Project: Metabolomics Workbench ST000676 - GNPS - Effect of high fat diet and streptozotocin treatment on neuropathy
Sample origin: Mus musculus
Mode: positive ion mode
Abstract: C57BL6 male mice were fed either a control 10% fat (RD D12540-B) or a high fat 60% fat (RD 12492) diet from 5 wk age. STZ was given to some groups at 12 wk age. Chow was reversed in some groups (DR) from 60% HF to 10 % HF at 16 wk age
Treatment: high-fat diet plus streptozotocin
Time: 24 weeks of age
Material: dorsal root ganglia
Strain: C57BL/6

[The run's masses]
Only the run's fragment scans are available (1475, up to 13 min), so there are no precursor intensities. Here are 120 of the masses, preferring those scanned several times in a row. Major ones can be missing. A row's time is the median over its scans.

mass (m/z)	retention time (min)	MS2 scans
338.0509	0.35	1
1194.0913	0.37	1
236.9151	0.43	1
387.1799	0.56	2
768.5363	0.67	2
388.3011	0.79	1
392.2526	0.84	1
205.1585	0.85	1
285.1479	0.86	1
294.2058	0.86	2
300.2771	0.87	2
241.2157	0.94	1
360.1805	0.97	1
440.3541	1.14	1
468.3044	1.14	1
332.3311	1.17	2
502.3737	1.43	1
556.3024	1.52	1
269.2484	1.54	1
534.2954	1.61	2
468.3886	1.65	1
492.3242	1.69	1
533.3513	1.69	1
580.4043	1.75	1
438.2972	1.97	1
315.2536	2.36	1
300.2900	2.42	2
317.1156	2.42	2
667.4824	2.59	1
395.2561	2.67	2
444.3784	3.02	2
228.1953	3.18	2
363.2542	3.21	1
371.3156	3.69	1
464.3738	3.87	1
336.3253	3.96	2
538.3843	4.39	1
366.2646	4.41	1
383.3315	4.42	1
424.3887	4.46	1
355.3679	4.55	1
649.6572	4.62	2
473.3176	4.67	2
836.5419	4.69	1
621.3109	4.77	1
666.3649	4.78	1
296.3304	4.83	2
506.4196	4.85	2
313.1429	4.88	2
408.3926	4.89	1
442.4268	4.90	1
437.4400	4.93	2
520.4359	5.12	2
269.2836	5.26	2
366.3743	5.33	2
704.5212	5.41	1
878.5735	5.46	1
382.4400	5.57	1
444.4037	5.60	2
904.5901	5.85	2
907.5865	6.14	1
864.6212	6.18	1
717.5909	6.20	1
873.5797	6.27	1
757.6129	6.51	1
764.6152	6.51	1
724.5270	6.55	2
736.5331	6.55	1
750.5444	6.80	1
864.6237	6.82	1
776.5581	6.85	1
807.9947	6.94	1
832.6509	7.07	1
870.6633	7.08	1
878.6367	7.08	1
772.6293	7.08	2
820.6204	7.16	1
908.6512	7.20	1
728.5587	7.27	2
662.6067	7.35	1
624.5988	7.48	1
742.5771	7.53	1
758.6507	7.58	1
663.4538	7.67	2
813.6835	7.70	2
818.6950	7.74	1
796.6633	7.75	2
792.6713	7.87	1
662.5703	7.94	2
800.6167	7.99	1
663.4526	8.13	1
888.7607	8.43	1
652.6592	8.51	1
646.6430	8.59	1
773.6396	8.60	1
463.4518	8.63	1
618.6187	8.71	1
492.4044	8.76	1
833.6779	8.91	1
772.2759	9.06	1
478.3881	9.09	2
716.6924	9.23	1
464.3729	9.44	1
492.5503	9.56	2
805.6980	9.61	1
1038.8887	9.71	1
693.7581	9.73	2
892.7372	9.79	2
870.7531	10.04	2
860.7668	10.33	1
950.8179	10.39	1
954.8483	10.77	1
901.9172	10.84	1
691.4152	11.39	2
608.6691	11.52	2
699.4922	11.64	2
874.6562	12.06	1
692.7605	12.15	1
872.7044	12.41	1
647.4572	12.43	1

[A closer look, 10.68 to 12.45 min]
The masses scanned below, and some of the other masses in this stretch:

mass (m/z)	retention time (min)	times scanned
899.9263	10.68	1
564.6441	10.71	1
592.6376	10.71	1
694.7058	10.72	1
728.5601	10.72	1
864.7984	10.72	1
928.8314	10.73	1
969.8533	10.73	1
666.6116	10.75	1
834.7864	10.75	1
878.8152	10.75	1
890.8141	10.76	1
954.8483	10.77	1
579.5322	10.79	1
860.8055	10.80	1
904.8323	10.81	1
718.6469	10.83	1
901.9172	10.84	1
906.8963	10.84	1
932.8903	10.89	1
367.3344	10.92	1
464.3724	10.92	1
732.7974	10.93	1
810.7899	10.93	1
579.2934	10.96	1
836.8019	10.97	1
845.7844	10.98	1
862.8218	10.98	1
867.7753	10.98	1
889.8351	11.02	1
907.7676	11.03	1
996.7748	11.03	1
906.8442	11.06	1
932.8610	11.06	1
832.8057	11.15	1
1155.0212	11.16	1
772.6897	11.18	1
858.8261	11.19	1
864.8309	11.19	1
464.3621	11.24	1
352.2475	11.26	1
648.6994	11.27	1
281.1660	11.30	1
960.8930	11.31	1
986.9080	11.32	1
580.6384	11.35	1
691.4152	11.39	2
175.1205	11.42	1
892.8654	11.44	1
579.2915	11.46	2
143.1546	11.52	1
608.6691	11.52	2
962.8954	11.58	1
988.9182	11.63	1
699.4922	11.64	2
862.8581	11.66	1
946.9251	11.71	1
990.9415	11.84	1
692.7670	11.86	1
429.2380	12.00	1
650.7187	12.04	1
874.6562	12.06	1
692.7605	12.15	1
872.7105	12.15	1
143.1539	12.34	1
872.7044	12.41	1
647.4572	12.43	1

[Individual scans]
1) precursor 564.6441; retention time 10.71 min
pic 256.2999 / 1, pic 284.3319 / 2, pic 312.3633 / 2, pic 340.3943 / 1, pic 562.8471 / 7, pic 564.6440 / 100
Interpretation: Tentative composition C39H82N+.

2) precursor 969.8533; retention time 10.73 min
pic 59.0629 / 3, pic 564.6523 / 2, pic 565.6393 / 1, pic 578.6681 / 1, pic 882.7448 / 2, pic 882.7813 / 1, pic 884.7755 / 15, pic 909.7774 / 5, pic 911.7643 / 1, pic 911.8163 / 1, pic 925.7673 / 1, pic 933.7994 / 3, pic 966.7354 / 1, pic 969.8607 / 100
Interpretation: Tentative composition C61H113N2O6+. Another ion of the same compound would help confirm this.
Assigned peaks:
  969.8607 precursor
  911.8163 C58H107N2O5+ loss of C3H6O
  909.7774 C58H103NO6+•
  884.7755 C56H102NO6+ loss of C5H11N
  565.6393 C38H81N2+

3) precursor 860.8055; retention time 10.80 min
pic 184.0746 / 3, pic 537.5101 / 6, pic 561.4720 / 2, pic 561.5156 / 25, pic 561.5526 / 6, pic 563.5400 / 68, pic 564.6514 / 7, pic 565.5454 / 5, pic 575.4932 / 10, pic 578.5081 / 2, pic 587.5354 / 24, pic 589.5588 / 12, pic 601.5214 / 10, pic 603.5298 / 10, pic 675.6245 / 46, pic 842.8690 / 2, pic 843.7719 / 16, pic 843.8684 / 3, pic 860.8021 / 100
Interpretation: Tentative composition C55H106NO5+. This scan alone may not settle the call.
Assigned peaks:
  860.8021 precursor
  589.5588 C39H73O3+
  575.4932 C36H65NO4+•
  563.5400 C37H71O3+
  561.5156 C36H67NO3+•

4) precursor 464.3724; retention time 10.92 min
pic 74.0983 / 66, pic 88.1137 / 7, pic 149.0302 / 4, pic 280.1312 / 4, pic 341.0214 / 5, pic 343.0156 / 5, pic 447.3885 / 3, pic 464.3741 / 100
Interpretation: Tentative composition C28H50NO4+. This scan alone may not settle the call.

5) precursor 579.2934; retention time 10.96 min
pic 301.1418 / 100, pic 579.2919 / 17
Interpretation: Tentative composition C32H44NaO8+. This scan alone may not settle the call.
Assigned peaks:
  579.2919 precursor
  301.1418 C16H22NaO4+

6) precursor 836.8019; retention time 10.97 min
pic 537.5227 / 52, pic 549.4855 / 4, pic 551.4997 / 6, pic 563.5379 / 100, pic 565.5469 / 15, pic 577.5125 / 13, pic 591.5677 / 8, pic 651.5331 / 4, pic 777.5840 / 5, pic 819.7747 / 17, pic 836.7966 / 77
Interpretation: Neutral losses: NH3 to 819.7747. No confident formula. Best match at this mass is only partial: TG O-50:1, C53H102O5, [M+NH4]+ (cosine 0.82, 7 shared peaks).

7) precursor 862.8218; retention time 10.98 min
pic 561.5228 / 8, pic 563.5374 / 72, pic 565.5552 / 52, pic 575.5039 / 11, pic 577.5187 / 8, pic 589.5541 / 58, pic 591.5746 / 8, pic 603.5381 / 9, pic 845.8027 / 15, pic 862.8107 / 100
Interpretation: Tentative: TG O-52:2 (C55H104O5, [M+NH4]+). Belongs to ether triacylglycerol.
Assigned peaks:
  589.5541 C39H73O3+
  565.5552 C37H73O3+
  563.5374 C37H71O3+
  561.5228 C37H69O3+

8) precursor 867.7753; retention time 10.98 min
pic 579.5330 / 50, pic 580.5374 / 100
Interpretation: Elutes with scan 7, and together they fit one molecule, C55H104O5, as [M+NH4]+ there and [M+Na]+ here. That would make the ion C55H104NaO5+.

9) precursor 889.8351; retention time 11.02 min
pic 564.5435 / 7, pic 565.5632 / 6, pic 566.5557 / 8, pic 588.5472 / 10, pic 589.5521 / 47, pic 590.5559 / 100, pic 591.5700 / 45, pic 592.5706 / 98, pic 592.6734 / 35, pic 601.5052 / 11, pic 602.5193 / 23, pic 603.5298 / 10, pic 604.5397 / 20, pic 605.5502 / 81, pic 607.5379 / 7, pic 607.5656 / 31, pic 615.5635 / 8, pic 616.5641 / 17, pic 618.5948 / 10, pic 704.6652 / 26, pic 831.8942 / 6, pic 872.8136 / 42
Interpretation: Tentative composition C57H110NO5+. The selected precursor is its M+1 isotope peak.

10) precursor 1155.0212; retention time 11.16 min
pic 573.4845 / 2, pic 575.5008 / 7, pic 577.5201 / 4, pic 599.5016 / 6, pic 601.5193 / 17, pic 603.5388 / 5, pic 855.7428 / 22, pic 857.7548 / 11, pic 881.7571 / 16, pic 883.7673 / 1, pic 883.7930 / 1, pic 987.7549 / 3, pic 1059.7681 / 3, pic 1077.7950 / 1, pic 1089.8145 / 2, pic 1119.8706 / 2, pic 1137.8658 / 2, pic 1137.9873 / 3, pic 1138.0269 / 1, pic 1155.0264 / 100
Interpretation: [M+NH4]+ of C73H132O8; a weak lead is CCCCCC=CCC=CCCCCCCCC(=O)OCC(COC(=O)CCCCCCCC=CCC=CCCCCC)OC(=O)CCCCCC(CCCCCCCCCCC)OC(=O)CCCCCCCCCCCCCCC or something close to it.

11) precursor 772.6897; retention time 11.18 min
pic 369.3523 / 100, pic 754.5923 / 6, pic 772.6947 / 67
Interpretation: Likely the lipid CE 26:5 (C53H86O2, [M+NH4]+).
Assigned peaks:
  772.6947 precursor
  369.3523 C27H45+

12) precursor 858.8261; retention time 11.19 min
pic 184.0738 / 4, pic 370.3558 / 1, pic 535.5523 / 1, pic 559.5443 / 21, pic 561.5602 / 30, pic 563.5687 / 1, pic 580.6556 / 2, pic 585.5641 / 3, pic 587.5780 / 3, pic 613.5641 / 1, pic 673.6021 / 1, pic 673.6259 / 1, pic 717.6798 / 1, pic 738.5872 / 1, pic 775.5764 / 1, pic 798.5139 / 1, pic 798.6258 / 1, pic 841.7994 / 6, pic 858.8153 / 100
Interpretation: Tentative composition C56H108NO4+. Another ion of the same compound would help confirm this.
Assigned peaks:
  841.7994 C56H105O4+ loss of NH3
  717.6798 C47H89O4+
  587.5780 C40H75O2+
  585.5641 C40H73O2+
  561.5602 C38H73O2+
  559.5443 C38H71O2+

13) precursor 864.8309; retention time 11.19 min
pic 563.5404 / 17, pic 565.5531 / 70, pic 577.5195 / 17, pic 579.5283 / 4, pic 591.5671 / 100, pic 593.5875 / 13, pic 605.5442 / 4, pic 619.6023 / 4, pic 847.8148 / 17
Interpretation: Tentative composition C55H110NO5+. This scan alone may not settle the call.

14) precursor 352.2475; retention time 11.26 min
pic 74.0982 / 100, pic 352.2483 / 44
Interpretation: The ion is C20H34NO4+. This scan alone may not settle the call.

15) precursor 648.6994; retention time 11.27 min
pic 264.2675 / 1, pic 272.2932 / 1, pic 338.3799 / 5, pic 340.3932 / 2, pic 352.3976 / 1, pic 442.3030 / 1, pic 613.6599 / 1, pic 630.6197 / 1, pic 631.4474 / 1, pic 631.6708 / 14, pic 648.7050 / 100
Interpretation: Tentative composition C44H90NO+. This scan alone may not settle the call.

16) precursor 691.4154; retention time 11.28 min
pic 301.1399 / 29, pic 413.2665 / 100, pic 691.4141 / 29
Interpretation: Tentative composition C40H60NaO8+. This scan alone may not settle the call.
Assigned peaks:
  691.4141 precursor
  301.1399 C16H22NaO4+

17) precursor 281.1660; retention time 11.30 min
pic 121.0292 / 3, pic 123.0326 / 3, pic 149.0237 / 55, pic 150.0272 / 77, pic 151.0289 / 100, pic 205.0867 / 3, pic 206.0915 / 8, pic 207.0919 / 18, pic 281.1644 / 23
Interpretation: Tentative composition C16H23O4+. The selected precursor is its M+2 isotope peak.

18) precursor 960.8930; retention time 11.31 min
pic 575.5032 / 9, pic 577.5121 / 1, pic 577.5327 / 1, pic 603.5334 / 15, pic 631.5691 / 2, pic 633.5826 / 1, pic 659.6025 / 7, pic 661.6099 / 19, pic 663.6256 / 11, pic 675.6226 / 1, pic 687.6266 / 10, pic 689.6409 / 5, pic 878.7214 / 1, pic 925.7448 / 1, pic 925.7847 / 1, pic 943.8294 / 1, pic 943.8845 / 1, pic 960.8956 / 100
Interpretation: The ion is C61H118NO6+. Class: Glycerolipids.
Assigned peaks:
  960.8956 precursor
  689.6409 C45H85O4+
  687.6266 C45H83O4+
  663.6256 C43H83O4+
  661.6099 C43H81O4+
  633.5826 C41H77O4+
  631.5691 C41H75O4+
  603.5334 C39H71O4+
  575.5032 C37H67O4+

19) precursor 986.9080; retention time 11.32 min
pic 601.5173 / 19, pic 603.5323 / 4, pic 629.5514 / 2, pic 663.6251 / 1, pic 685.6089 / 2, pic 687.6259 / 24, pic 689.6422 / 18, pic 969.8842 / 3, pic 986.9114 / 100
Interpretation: [M+NH4]+ of TG 60:3, C63H116O6 (rule-based lipid annotation).
Assigned peaks:
  986.9114 precursor
  969.8842 C63H117O6+ loss of NH3
  689.6422 C45H85O4+
  687.6259 C45H83O4+
  663.6251 C43H83O4+
  629.5514 C41H73O4+
  603.5323 C39H71O4+
  601.5173 C39H69O4+

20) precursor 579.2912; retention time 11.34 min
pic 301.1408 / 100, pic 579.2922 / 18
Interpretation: The ion is C32H44NaO8+. This scan alone may not settle the call.
Assigned peaks:
  579.2922 precursor
  301.1408 C16H22NaO4+

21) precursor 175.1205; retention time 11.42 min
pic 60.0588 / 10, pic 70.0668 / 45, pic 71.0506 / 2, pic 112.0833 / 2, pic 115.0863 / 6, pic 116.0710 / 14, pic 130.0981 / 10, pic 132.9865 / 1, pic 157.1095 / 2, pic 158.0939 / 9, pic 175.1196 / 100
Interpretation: Neutral losses: NH3 to 158.0939. Fragments with one fitting formula: 116.0710 C5H10NO2+, 115.0863 C5H11N2O+. No confident formula. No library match.

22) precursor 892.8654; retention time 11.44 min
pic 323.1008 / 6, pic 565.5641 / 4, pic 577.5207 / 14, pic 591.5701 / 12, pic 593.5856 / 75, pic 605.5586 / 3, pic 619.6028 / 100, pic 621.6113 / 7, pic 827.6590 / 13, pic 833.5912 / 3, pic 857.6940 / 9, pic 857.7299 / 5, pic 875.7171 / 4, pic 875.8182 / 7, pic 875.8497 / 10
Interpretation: Tentative composition C57H114NO5+.
Assigned peaks:
  619.6028 C41H79O3+
  593.5856 C39H77O3+
  591.5701 C39H75O3+

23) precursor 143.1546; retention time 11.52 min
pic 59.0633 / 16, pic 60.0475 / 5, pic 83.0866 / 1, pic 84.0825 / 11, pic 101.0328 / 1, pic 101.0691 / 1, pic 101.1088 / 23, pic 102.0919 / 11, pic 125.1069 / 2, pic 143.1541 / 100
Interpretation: The ion is C8H19N2+. This scan alone may not settle the call.

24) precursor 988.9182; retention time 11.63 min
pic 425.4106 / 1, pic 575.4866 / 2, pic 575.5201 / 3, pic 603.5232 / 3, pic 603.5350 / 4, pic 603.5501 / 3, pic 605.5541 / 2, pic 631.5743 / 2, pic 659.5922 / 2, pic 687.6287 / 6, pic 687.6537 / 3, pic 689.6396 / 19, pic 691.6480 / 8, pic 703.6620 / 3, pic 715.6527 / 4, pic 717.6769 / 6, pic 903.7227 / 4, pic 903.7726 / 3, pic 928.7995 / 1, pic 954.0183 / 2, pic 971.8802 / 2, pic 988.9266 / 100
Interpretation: The ion is C63H122NO6+. This scan alone may not settle the call.

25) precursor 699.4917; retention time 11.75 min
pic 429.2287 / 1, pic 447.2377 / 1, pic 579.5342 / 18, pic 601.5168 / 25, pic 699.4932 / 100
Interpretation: Likely formula C37H73O8P ([M+Na]+, ion C37H73NaO8P+). Class: Glycerophospholipids.
Assigned peaks:
  699.4932 precursor
  601.5168 C37H70NaO4+ loss of H3PO4
  579.5342 C35H72NaO4+

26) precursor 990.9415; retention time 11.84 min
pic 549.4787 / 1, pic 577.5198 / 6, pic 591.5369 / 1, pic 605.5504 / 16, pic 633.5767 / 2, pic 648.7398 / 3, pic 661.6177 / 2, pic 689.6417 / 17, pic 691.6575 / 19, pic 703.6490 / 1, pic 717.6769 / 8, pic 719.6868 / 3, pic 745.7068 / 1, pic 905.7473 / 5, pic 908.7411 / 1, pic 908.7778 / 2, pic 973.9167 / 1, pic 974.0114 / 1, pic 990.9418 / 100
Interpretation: [M+NH4]+ of TG 60:1, C63H120O6 (rule-based lipid annotation).
Assigned peaks:
  990.9418 precursor
  973.9167 C63H121O6+ loss of NH3
  745.7068 C49H93O4+
  717.6769 C47H89O4+
  691.6575 C45H87O4+
  689.6417 C45H85O4+
  661.6177 C43H81O4+
  648.7398 C45H94N+
  605.5504 C39H73O4+
  577.5198 C37H69O4+

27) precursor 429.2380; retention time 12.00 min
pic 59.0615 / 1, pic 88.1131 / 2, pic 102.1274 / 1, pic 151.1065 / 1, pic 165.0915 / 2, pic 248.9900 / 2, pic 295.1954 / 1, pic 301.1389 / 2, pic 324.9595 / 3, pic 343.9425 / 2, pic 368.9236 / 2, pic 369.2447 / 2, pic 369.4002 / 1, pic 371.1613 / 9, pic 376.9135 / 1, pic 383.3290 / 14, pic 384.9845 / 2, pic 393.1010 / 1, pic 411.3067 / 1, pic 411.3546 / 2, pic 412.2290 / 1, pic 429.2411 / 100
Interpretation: Fragments with one fitting formula: 102.1274 C6H16N+, 88.1131 C5H14N+. No confident formula. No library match.

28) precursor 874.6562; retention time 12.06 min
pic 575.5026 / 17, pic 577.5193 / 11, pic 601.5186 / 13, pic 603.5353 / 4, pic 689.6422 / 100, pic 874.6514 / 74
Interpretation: Fragments are those of a phosphatidylserine. Mass fits PS 42:1, C48H92NO10P, as [M+H]+.
Assigned peaks:
  874.6514 precursor
  689.6422 C45H85O4+
  603.5353 C39H71O4+
  601.5186 C39H69O4+
  577.5193 C37H69O4+
  575.5026 C37H67O4+

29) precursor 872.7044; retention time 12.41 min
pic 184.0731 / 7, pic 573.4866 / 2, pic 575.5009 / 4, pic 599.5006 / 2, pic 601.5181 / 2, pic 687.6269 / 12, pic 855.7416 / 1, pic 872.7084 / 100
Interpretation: Lipid: PC 42:1 (C50H98NO8P, [M+H]+).
Assigned peaks:
  872.7084 precursor
  687.6269 C45H83O4+
  575.5009 C37H67O4+
  184.0731 C5H15NO4P+

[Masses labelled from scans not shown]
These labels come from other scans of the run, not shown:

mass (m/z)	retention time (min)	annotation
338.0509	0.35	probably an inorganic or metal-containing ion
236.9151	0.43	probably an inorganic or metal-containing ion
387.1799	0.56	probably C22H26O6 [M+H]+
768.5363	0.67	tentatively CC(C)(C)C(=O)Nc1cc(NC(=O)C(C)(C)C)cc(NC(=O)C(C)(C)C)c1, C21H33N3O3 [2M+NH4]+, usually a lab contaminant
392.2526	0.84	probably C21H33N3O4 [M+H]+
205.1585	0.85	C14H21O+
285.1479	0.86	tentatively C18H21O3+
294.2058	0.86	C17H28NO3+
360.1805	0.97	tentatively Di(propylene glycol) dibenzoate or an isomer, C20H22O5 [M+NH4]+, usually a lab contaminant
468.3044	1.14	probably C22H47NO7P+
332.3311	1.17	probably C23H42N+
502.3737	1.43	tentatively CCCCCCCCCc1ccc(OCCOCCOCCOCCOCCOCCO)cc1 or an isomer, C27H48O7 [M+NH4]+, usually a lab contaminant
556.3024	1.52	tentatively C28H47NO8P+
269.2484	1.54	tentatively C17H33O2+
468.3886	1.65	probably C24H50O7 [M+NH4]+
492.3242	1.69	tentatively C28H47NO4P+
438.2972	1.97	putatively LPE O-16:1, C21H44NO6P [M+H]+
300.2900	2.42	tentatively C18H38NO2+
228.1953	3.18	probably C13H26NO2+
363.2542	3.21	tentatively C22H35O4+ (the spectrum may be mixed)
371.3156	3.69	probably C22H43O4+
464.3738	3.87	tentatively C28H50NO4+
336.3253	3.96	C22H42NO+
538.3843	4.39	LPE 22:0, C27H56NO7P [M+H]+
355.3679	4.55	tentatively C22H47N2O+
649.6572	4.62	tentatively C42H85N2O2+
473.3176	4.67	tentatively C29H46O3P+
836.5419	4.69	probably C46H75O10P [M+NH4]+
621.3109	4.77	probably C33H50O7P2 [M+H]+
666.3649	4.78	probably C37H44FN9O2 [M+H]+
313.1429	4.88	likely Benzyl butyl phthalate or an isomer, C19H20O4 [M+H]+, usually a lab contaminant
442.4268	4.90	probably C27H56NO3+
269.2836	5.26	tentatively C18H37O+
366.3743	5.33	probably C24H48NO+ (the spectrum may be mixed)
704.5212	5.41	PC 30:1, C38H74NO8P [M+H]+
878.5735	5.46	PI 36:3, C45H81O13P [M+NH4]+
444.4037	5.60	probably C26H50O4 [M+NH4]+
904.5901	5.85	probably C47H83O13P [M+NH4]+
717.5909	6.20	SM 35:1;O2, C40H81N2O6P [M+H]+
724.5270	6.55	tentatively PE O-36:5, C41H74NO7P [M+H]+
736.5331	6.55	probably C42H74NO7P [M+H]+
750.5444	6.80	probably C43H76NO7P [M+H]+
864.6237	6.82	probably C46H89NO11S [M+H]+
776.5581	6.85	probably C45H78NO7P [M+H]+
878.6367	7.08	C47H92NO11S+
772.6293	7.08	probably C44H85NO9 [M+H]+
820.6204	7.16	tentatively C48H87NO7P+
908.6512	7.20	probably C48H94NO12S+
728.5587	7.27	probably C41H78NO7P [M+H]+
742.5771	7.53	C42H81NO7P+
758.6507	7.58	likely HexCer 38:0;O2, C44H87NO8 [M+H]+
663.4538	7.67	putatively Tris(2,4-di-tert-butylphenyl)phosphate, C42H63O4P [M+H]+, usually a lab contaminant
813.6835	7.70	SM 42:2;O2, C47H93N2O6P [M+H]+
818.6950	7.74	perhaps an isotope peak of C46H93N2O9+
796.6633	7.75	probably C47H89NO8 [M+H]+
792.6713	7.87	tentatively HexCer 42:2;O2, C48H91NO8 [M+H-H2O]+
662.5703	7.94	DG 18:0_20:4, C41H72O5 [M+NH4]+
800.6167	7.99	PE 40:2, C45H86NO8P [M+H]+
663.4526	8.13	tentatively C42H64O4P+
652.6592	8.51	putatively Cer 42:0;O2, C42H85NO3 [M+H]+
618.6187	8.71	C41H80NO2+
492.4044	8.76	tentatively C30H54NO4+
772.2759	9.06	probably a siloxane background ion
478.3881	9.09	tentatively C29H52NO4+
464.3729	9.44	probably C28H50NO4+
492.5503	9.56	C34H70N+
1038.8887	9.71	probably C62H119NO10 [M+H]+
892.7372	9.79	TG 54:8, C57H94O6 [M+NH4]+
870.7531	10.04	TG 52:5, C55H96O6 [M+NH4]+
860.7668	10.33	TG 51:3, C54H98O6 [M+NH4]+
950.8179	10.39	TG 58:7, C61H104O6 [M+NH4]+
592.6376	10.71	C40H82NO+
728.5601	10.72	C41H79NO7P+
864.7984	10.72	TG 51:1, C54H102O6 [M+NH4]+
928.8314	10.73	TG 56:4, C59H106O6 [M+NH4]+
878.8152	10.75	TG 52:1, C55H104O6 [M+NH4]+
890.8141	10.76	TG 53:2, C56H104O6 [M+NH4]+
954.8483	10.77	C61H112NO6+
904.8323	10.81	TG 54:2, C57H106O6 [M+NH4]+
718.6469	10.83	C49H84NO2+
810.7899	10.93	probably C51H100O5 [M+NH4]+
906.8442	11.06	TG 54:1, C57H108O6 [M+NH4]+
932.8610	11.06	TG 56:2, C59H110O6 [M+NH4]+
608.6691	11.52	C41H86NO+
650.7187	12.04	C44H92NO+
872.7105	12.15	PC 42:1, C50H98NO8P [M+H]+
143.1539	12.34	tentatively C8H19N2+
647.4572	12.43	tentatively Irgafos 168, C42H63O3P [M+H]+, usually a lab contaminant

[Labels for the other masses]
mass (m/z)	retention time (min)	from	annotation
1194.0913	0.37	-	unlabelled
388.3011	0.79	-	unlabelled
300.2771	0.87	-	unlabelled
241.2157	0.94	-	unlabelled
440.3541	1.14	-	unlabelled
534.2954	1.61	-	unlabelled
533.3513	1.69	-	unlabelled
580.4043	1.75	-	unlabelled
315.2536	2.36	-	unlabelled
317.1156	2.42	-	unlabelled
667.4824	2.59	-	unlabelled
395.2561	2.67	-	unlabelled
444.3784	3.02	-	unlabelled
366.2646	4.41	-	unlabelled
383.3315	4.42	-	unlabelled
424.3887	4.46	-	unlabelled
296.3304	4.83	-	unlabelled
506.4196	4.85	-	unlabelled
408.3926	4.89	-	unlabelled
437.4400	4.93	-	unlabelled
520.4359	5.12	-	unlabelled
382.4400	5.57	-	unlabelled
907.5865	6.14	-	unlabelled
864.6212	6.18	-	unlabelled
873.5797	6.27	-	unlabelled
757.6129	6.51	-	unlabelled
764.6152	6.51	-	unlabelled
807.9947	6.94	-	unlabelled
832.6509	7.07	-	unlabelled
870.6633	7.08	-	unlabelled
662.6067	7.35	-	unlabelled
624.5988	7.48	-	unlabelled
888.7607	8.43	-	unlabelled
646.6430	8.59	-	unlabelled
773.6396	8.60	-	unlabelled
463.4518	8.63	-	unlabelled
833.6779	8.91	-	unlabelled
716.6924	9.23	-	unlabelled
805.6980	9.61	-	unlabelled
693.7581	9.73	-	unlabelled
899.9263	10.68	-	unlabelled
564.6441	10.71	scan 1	tentatively C39H82N+
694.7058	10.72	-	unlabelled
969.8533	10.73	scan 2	tentatively C61H113N2O6+
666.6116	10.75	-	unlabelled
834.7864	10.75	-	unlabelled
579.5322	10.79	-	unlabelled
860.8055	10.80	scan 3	tentatively C55H106NO5+
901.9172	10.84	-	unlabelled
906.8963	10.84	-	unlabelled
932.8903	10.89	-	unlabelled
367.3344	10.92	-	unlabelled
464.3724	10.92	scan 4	tentatively C28H50NO4+
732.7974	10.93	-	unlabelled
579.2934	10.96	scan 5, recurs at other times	tentatively C32H44NaO8+ (perhaps background, or a peak's tail)
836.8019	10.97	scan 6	unlabelled
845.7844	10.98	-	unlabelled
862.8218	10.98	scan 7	tentatively TG O-52:2 or an isomer, C55H104O5 [M+NH4]+
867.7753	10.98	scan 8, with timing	probably [M+Na]+ of the molecule that gives 862.8218 (tentatively TG O-52:2 or an isomer)
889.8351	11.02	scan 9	perhaps an isotope peak of C57H110NO5+
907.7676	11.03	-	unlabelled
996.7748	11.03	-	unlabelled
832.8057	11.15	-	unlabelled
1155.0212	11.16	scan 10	tentatively CCCCCC=CCC=CCCCCCCCC(=O)OCC(COC(=O)CCCCCCCC=CCC=CCCCCC)OC(=O)CCCCCC(CCCCCCCCCCC)OC(=O)CCCCCCCCCCCCCCC or an isomer, C73H132O8 [M+NH4]+
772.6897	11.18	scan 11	likely CE 26:5, C53H86O2 [M+NH4]+
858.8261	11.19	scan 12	tentatively C56H108NO4+
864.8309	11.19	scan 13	tentatively C55H110NO5+
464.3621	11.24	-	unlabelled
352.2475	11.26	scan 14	probably C20H34NO4+
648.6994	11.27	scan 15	tentatively C44H90NO+
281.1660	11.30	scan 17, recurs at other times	perhaps an isotope peak of C16H23O4+ (perhaps background, or a peak's tail)
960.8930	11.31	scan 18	C61H118NO6+
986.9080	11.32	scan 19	TG 60:3, C63H116O6 [M+NH4]+
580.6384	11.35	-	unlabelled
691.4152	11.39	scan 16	tentatively C40H60NaO8+
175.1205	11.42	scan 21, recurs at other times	unlabelled (perhaps background, or a peak's tail)
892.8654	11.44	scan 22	tentatively C57H114NO5+
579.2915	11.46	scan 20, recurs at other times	probably C32H44NaO8+ (perhaps background, or a peak's tail)
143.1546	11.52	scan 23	probably C8H19N2+
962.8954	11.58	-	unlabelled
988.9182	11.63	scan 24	probably C63H122NO6+
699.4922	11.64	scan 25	probably C37H73O8P [M+Na]+
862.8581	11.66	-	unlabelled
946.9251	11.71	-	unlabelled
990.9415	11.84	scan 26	TG 60:1, C63H120O6 [M+NH4]+
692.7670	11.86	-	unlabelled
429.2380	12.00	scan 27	unlabelled
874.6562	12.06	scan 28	PS 42:1, C48H92NO10P [M+H]+
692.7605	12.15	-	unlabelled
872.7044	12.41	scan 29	PC 42:1, C50H98NO8P [M+H]+

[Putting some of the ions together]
- At 10.98 min, 2 masses probably come from one molecule, tentatively TG O-52:2 or an isomer (C55H104O5): 862.8218 [M+NH4]+ and 867.7753 [M+Na]+.